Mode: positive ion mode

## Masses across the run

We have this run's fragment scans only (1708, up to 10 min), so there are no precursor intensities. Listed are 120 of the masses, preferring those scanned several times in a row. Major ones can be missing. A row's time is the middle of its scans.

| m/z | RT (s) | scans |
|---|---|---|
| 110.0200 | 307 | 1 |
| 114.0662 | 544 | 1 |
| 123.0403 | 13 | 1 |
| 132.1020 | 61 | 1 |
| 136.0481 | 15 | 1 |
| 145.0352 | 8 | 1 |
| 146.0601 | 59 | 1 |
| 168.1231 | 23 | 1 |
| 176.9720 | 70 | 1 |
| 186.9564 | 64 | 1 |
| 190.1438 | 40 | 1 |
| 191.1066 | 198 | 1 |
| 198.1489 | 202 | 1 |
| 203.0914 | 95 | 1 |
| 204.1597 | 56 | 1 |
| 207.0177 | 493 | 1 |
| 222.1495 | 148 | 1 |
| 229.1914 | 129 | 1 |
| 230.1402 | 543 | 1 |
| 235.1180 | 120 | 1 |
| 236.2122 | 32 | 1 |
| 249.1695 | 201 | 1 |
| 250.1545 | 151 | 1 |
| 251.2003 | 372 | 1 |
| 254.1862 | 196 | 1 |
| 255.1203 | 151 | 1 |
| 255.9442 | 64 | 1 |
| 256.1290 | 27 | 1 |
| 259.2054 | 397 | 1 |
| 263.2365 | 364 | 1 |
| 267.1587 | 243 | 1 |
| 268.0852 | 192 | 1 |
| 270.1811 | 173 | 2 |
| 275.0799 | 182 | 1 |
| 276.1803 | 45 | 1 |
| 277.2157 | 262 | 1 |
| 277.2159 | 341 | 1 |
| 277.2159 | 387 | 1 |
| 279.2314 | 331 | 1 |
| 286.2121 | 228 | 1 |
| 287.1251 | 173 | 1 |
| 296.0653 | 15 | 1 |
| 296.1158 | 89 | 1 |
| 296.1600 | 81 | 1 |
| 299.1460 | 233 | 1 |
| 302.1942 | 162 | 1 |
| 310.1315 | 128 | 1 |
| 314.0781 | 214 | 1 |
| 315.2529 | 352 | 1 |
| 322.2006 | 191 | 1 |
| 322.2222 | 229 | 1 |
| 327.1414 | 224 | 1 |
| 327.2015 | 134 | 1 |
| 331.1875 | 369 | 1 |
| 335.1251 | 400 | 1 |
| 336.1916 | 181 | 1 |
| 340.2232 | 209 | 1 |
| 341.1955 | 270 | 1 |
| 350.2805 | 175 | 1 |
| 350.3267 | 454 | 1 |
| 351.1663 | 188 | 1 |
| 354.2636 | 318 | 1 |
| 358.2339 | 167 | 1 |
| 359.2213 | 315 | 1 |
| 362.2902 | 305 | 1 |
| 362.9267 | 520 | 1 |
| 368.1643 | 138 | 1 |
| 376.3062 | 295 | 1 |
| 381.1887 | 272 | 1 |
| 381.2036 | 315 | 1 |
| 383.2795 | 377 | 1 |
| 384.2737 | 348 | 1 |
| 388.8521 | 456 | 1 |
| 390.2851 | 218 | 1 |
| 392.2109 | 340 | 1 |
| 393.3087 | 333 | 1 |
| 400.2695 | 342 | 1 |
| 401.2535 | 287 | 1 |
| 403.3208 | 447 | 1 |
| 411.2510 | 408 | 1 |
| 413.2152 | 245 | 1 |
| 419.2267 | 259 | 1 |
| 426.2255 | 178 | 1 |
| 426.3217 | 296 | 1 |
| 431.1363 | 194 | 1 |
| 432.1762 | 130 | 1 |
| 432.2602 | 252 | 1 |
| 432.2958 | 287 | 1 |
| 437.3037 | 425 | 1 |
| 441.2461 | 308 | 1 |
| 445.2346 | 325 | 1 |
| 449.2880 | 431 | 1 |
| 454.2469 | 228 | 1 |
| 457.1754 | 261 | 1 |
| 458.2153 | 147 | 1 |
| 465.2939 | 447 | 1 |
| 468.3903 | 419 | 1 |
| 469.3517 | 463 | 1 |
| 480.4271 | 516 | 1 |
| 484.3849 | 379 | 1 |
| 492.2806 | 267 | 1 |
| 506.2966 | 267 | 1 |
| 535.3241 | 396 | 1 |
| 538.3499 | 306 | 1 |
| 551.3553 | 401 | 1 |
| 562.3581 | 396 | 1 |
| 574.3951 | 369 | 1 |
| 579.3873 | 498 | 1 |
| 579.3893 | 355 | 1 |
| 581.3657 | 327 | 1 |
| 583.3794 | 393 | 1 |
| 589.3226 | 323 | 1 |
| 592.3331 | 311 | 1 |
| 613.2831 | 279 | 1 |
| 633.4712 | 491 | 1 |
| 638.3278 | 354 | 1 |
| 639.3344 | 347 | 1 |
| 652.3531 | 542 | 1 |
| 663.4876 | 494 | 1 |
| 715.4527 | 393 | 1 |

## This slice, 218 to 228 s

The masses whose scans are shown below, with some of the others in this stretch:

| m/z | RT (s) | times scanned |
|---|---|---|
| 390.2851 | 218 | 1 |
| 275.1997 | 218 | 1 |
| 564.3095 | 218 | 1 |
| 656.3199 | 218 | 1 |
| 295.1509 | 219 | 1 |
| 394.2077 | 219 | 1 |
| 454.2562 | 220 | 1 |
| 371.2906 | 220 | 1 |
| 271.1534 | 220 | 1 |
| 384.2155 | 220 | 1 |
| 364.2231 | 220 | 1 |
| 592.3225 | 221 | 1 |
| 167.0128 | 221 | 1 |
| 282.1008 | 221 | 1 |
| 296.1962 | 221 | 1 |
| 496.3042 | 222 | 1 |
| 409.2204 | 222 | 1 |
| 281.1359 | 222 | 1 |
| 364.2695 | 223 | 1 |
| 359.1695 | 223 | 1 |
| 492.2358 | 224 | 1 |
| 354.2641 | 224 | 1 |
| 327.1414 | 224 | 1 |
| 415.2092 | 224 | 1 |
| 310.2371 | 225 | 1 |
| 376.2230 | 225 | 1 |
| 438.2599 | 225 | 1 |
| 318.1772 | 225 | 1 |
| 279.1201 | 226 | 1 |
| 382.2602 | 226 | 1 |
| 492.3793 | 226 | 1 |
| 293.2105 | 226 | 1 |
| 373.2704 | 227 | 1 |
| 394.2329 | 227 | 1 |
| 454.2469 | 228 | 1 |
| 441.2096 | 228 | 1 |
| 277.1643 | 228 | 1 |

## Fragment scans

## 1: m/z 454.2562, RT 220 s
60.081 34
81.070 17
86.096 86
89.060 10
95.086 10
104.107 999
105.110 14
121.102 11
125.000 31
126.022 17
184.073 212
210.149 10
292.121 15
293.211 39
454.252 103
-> C20H41NO8P+; most likely C20H40NO8P as [M+H]+. No structure assigned. Class: Glycerophospholipids.
Peak formulas, by exact mass:
454.252 precursor
184.073 C5H15NO4P+
104.107 C5H14NO+
86.096 C5H12N+

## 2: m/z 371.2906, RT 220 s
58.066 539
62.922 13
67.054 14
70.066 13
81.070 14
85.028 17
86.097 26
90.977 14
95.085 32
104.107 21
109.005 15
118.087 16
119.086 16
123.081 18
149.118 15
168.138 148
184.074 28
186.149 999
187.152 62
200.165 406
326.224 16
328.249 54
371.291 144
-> Tentative composition C20H39N2O4+.
Peak formulas, by exact mass:
371.291 precursor
328.249 C18H34NO4+ (loss of C2H5N)
200.165 C11H22NO2+ (loss of C9H17NO2)
186.149 C10H20NO2+ (loss of C10H19NO2)
168.138 C10H18NO+
58.066 C3H8N+

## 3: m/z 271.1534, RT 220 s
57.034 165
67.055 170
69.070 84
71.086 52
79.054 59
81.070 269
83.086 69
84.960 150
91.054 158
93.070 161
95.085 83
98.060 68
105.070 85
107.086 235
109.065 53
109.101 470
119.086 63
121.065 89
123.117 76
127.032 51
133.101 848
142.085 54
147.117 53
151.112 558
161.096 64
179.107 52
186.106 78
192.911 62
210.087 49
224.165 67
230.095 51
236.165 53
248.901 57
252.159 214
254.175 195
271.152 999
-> Neutral losses: C6H10O5 to 109.101. Ranked ion formulas (unconfirmed): C14H23O5+, score 0.51. Assuming C14H23O5+: assigned product ions: 179.107 C11H15O2+, 161.096 C11H13O+, 151.112 C10H15O+, 147.117 C11H15+, 133.101 C10H13+, 123.117 C9H15+, 121.065 C8H9O+, 119.086 C9H11+, 109.101 C8H13+, 109.065 C7H9O+, 107.086 C8H11+, 105.070 C8H9+, 95.085 C7H11+, 93.070 C7H9+, 91.054 C7H7+, 83.086 C6H11+, 81.070 C6H9+, 79.054 C6H7+, 71.086 C5H11+, 69.070 C5H9+, 67.055 C5H7+, 57.034 C3H5O+.

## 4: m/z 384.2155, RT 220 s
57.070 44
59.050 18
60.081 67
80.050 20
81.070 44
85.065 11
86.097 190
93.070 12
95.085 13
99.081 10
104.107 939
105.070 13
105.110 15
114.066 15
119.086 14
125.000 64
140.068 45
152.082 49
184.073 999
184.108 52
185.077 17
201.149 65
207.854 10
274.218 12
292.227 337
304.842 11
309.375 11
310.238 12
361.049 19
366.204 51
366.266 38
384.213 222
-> Tentatively the lipid LPC 8:0 (C16H34NO7P, [M+H]+).
Peak formulas, by exact mass:
384.213 precursor
366.204 C16H33NO6P+ (loss of H2O)
201.149 C11H21O3+ (loss of C5H14NO4P)
184.073 C5H15NO4P+
125.000 C2H6O4P+
104.107 C5H14NO+
86.097 C5H12N+
81.070 C6H9+
60.081 C3H10N+
57.070 C4H9+

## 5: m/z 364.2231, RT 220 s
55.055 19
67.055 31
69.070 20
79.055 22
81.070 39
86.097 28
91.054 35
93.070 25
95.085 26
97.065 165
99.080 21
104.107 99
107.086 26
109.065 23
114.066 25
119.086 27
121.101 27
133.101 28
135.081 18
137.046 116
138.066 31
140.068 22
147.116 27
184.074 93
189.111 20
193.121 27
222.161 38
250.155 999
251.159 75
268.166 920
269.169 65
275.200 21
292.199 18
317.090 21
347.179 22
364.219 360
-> Tentative composition C19H30N3O4+. This spectrum alone may not be enough to confirm it.
Peak formulas, by exact mass:
268.166 C13H22N3O3+ (loss of C6H8O)
250.155 C13H20N3O2+ (loss of C6H10O2)
104.107 C5H14NO+
97.065 C6H9O+

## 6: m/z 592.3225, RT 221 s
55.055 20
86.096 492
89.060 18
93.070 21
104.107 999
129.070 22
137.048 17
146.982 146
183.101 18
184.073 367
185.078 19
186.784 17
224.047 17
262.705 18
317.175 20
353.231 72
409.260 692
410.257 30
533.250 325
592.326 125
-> Tentatively the lipid LPC 18:1;O3 (C26H52NO10P, [M+Na]+).
Peak formulas, by exact mass:
592.326 precursor
533.250 C23H43NaO10P+ (loss of C3H9N)
409.260 C23H37O6+
146.982 C2H5NaO4P+
104.107 C5H14NO+
86.096 C5H12N+

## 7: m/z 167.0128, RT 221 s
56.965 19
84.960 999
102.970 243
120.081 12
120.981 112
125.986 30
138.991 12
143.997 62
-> Likely inorganic or metal-containing ion.

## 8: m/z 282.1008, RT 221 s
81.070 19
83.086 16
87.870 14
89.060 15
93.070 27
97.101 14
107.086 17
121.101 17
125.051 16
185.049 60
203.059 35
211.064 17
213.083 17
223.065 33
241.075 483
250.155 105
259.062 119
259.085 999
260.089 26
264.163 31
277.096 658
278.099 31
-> Likely metal adduct ion.

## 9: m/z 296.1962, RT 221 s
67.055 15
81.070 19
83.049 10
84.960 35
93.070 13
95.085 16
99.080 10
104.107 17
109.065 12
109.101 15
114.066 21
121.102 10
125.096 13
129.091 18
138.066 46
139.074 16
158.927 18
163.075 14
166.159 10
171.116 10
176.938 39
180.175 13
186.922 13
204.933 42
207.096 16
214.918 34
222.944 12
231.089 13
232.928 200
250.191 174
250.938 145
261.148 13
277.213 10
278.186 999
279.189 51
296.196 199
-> C15H26N3O3+; most likely C15H25N3O3 as [M+H]+. No structure assigned.
Peak formulas, by exact mass:
296.196 precursor
278.186 C15H24N3O2+ (loss of H2O)
250.191 C14H24N3O+ (loss of CH2O2)
138.066 C6H8N3O+ (loss of C9H18O2)

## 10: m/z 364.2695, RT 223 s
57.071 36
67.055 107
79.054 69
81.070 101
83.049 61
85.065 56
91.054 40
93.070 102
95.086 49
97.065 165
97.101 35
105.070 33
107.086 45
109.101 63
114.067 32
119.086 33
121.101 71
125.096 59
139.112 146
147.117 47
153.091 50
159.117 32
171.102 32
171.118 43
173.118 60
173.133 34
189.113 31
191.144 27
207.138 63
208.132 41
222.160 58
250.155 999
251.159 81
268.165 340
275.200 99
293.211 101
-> Tentative composition C18H38NO6+. This spectrum alone may not be enough to confirm it.

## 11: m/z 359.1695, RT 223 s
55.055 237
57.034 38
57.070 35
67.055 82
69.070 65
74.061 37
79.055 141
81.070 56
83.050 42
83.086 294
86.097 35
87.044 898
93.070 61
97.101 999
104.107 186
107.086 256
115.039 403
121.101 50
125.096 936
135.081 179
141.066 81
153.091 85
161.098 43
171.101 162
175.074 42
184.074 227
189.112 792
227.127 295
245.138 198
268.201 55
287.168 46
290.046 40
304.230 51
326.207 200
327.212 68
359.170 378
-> Tentative composition C17H27O8+.
Peak formulas, by exact mass:
359.170 precursor
245.138 C12H21O5+ (loss of C5H6O3)
227.127 C12H19O4+ (loss of C5H8O4)
189.112 C9H17O4+ (loss of C8H10O4)
171.101 C9H15O3+ (loss of C8H12O5)
153.091 C9H13O2+
135.081 C9H11O+
125.096 C8H13O+
121.101 C9H13+
115.039 C5H7O3+
107.086 C8H11+
97.101 C7H13+
93.070 C7H9+
87.044 C4H7O2+
83.086 C6H11+
83.050 C5H7O+
81.070 C6H9+
79.055 C6H7+
69.070 C5H9+
67.055 C5H7+
55.055 C4H7+

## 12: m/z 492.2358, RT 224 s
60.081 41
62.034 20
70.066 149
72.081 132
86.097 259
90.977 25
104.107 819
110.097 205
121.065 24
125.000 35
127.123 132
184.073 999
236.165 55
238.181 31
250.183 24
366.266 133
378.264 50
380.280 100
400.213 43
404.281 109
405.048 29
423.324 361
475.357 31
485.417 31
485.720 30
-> Fragments with one fitting formula: 127.123 C7H15N2+, 110.097 C7H12N+, 104.107 C5H14NO+, 86.097 C5H12N+, 72.081 C4H10N+, 70.066 C4H8N+.

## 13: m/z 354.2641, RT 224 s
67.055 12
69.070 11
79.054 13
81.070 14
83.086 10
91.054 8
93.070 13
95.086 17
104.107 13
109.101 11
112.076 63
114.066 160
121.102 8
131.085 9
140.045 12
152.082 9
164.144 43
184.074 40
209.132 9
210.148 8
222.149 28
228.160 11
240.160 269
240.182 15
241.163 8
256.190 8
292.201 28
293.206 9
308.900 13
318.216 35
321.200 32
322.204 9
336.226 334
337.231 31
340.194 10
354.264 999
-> Tentative composition C20H36NO4+.

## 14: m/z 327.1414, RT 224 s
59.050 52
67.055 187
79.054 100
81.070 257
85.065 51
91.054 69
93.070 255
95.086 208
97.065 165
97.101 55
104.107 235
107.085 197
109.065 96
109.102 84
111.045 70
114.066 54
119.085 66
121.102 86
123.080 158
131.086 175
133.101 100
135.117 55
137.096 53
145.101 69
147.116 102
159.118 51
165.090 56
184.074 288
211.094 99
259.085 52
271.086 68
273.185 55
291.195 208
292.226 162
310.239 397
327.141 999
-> Fragments with one fitting formula: 147.116 C11H15+, 145.101 C11H13+, 137.096 C9H13O+, 135.117 C10H15+, 133.101 C10H13+, 131.086 C10H11+, 121.102 C9H13+, 119.085 C9H11+, 114.066 C4H8N3O+, 111.045 C6H7O2+, 109.102 C8H13+, 109.065 C7H9O+, 107.085 C8H11+, 104.107 C5H14NO+, 97.101 C7H13+, 95.086 C7H11+, 93.070 C7H9+, 91.054 C7H7+, 85.065 C5H9O+, 81.070 C6H9+, 79.054 C6H7+, 67.055 C5H7+, 59.050 C3H7O+.

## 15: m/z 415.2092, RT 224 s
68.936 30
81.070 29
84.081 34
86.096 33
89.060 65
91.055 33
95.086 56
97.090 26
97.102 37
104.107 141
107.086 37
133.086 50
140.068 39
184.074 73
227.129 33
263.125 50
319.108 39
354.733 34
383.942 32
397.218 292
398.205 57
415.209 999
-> Fragments with one fitting formula: 107.086 C8H11+, 104.107 C5H14NO+, 97.102 C7H13+, 95.086 C7H11+, 91.055 C7H7+, 89.060 C4H9O2+, 86.096 C5H12N+, 84.081 C5H10N+, 81.070 C6H9+.

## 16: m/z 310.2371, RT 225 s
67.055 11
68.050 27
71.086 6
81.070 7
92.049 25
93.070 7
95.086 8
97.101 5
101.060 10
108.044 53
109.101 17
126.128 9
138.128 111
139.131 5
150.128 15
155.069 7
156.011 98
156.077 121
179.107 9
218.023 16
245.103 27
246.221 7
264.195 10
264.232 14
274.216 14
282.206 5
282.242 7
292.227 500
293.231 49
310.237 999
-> Tentative composition C18H32NO3+. This ion alone may not settle the call.
Peak formulas, by exact mass:
310.237 precursor
292.227 C18H30NO2+ (loss of H2O)
138.128 C9H16N+ (loss of C9H16O3)
108.044 C6H6NO+
92.049 C6H6N+
68.050 C4H6N+

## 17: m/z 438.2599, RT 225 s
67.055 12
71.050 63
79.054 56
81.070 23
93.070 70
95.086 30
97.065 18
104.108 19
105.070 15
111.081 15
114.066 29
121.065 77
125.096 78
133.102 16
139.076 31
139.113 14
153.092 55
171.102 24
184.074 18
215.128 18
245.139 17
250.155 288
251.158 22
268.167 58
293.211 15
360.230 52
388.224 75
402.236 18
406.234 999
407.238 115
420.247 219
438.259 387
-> Tentative composition C22H36N3O6+.
Peak formulas, by exact mass:
438.259 precursor
420.247 C22H34N3O5+ (loss of H2O)
406.234 C21H32N3O5+ (loss of CH4O)
388.224 C21H30N3O4+
250.155 C13H20N3O2+ (loss of C9H16O4)
153.092 C9H13O2+
125.096 C8H13O+
121.065 C8H9O+
93.070 C7H9+
79.054 C6H7+
71.050 C4H7O+

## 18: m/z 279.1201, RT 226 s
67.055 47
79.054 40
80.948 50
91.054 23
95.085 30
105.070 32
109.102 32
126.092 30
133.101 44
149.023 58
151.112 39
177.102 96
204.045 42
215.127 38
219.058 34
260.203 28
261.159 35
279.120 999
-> Fragments with one fitting formula: 151.112 C10H15O+, 133.101 C10H13+, 109.102 C8H13+, 105.070 C8H9+, 95.085 C7H11+, 91.054 C7H7+, 79.054 C6H7+, 67.055 C5H7+.

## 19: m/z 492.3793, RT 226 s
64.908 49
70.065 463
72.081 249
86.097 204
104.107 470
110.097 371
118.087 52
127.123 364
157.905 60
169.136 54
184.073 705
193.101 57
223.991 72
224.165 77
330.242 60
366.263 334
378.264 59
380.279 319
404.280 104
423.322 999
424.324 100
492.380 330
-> Fragments with one fitting formula: 127.123 C7H15N2+, 118.087 C5H12NO2+, 110.097 C7H12N+, 104.107 C5H14NO+, 86.097 C5H12N+, 72.081 C4H10N+, 70.065 C4H8N+.

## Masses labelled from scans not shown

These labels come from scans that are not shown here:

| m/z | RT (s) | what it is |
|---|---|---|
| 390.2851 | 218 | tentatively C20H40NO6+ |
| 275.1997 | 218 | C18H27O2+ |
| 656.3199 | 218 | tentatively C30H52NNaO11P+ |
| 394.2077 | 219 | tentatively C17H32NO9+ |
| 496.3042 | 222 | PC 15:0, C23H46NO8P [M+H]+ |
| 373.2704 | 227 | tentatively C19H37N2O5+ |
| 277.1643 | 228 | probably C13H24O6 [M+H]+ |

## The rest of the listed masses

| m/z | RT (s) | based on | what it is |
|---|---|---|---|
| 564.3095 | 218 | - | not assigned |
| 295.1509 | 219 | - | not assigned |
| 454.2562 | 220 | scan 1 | probably C20H40NO8P [M+H]+ |
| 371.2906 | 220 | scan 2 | tentatively C20H39N2O4+ |
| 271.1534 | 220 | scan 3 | not assigned |
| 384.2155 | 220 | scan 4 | tentatively LPC 8:0, C16H34NO7P [M+H]+ |
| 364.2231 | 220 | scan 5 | tentatively C19H30N3O4+ |
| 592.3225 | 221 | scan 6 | tentatively LPC 18:1;O3, C26H52NO10P [M+Na]+ |
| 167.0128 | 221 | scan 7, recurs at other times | probably an inorganic or metal-containing ion (perhaps background, or a peak's tail) |
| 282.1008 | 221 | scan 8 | probably a metal adduct ion |
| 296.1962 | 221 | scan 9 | probably C15H25N3O3 [M+H]+ |
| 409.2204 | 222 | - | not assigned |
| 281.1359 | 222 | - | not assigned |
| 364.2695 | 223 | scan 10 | tentatively C18H38NO6+ |
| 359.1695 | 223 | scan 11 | tentatively C17H27O8+ |
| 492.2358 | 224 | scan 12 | not assigned |
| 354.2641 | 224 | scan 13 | tentatively C20H36NO4+ |
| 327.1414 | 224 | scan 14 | not assigned |
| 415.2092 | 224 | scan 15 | not assigned |
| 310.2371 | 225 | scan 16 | tentatively C18H32NO3+ |
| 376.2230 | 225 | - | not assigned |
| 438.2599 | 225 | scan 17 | tentatively C22H36N3O6+ |
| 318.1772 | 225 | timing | probably [M+Na]+ of the molecule that gives 296.1962 (C15H25N3O3) |
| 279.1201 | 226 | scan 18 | not assigned |
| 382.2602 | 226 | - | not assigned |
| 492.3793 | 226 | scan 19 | not assigned |
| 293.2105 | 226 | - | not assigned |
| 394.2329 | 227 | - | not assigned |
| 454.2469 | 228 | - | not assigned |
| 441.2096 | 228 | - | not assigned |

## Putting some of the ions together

- At 221 s, 2 masses probably come from one molecule, C15H25N3O3: 296.1962 [M+H]+ and 318.1772 [M+Na]+.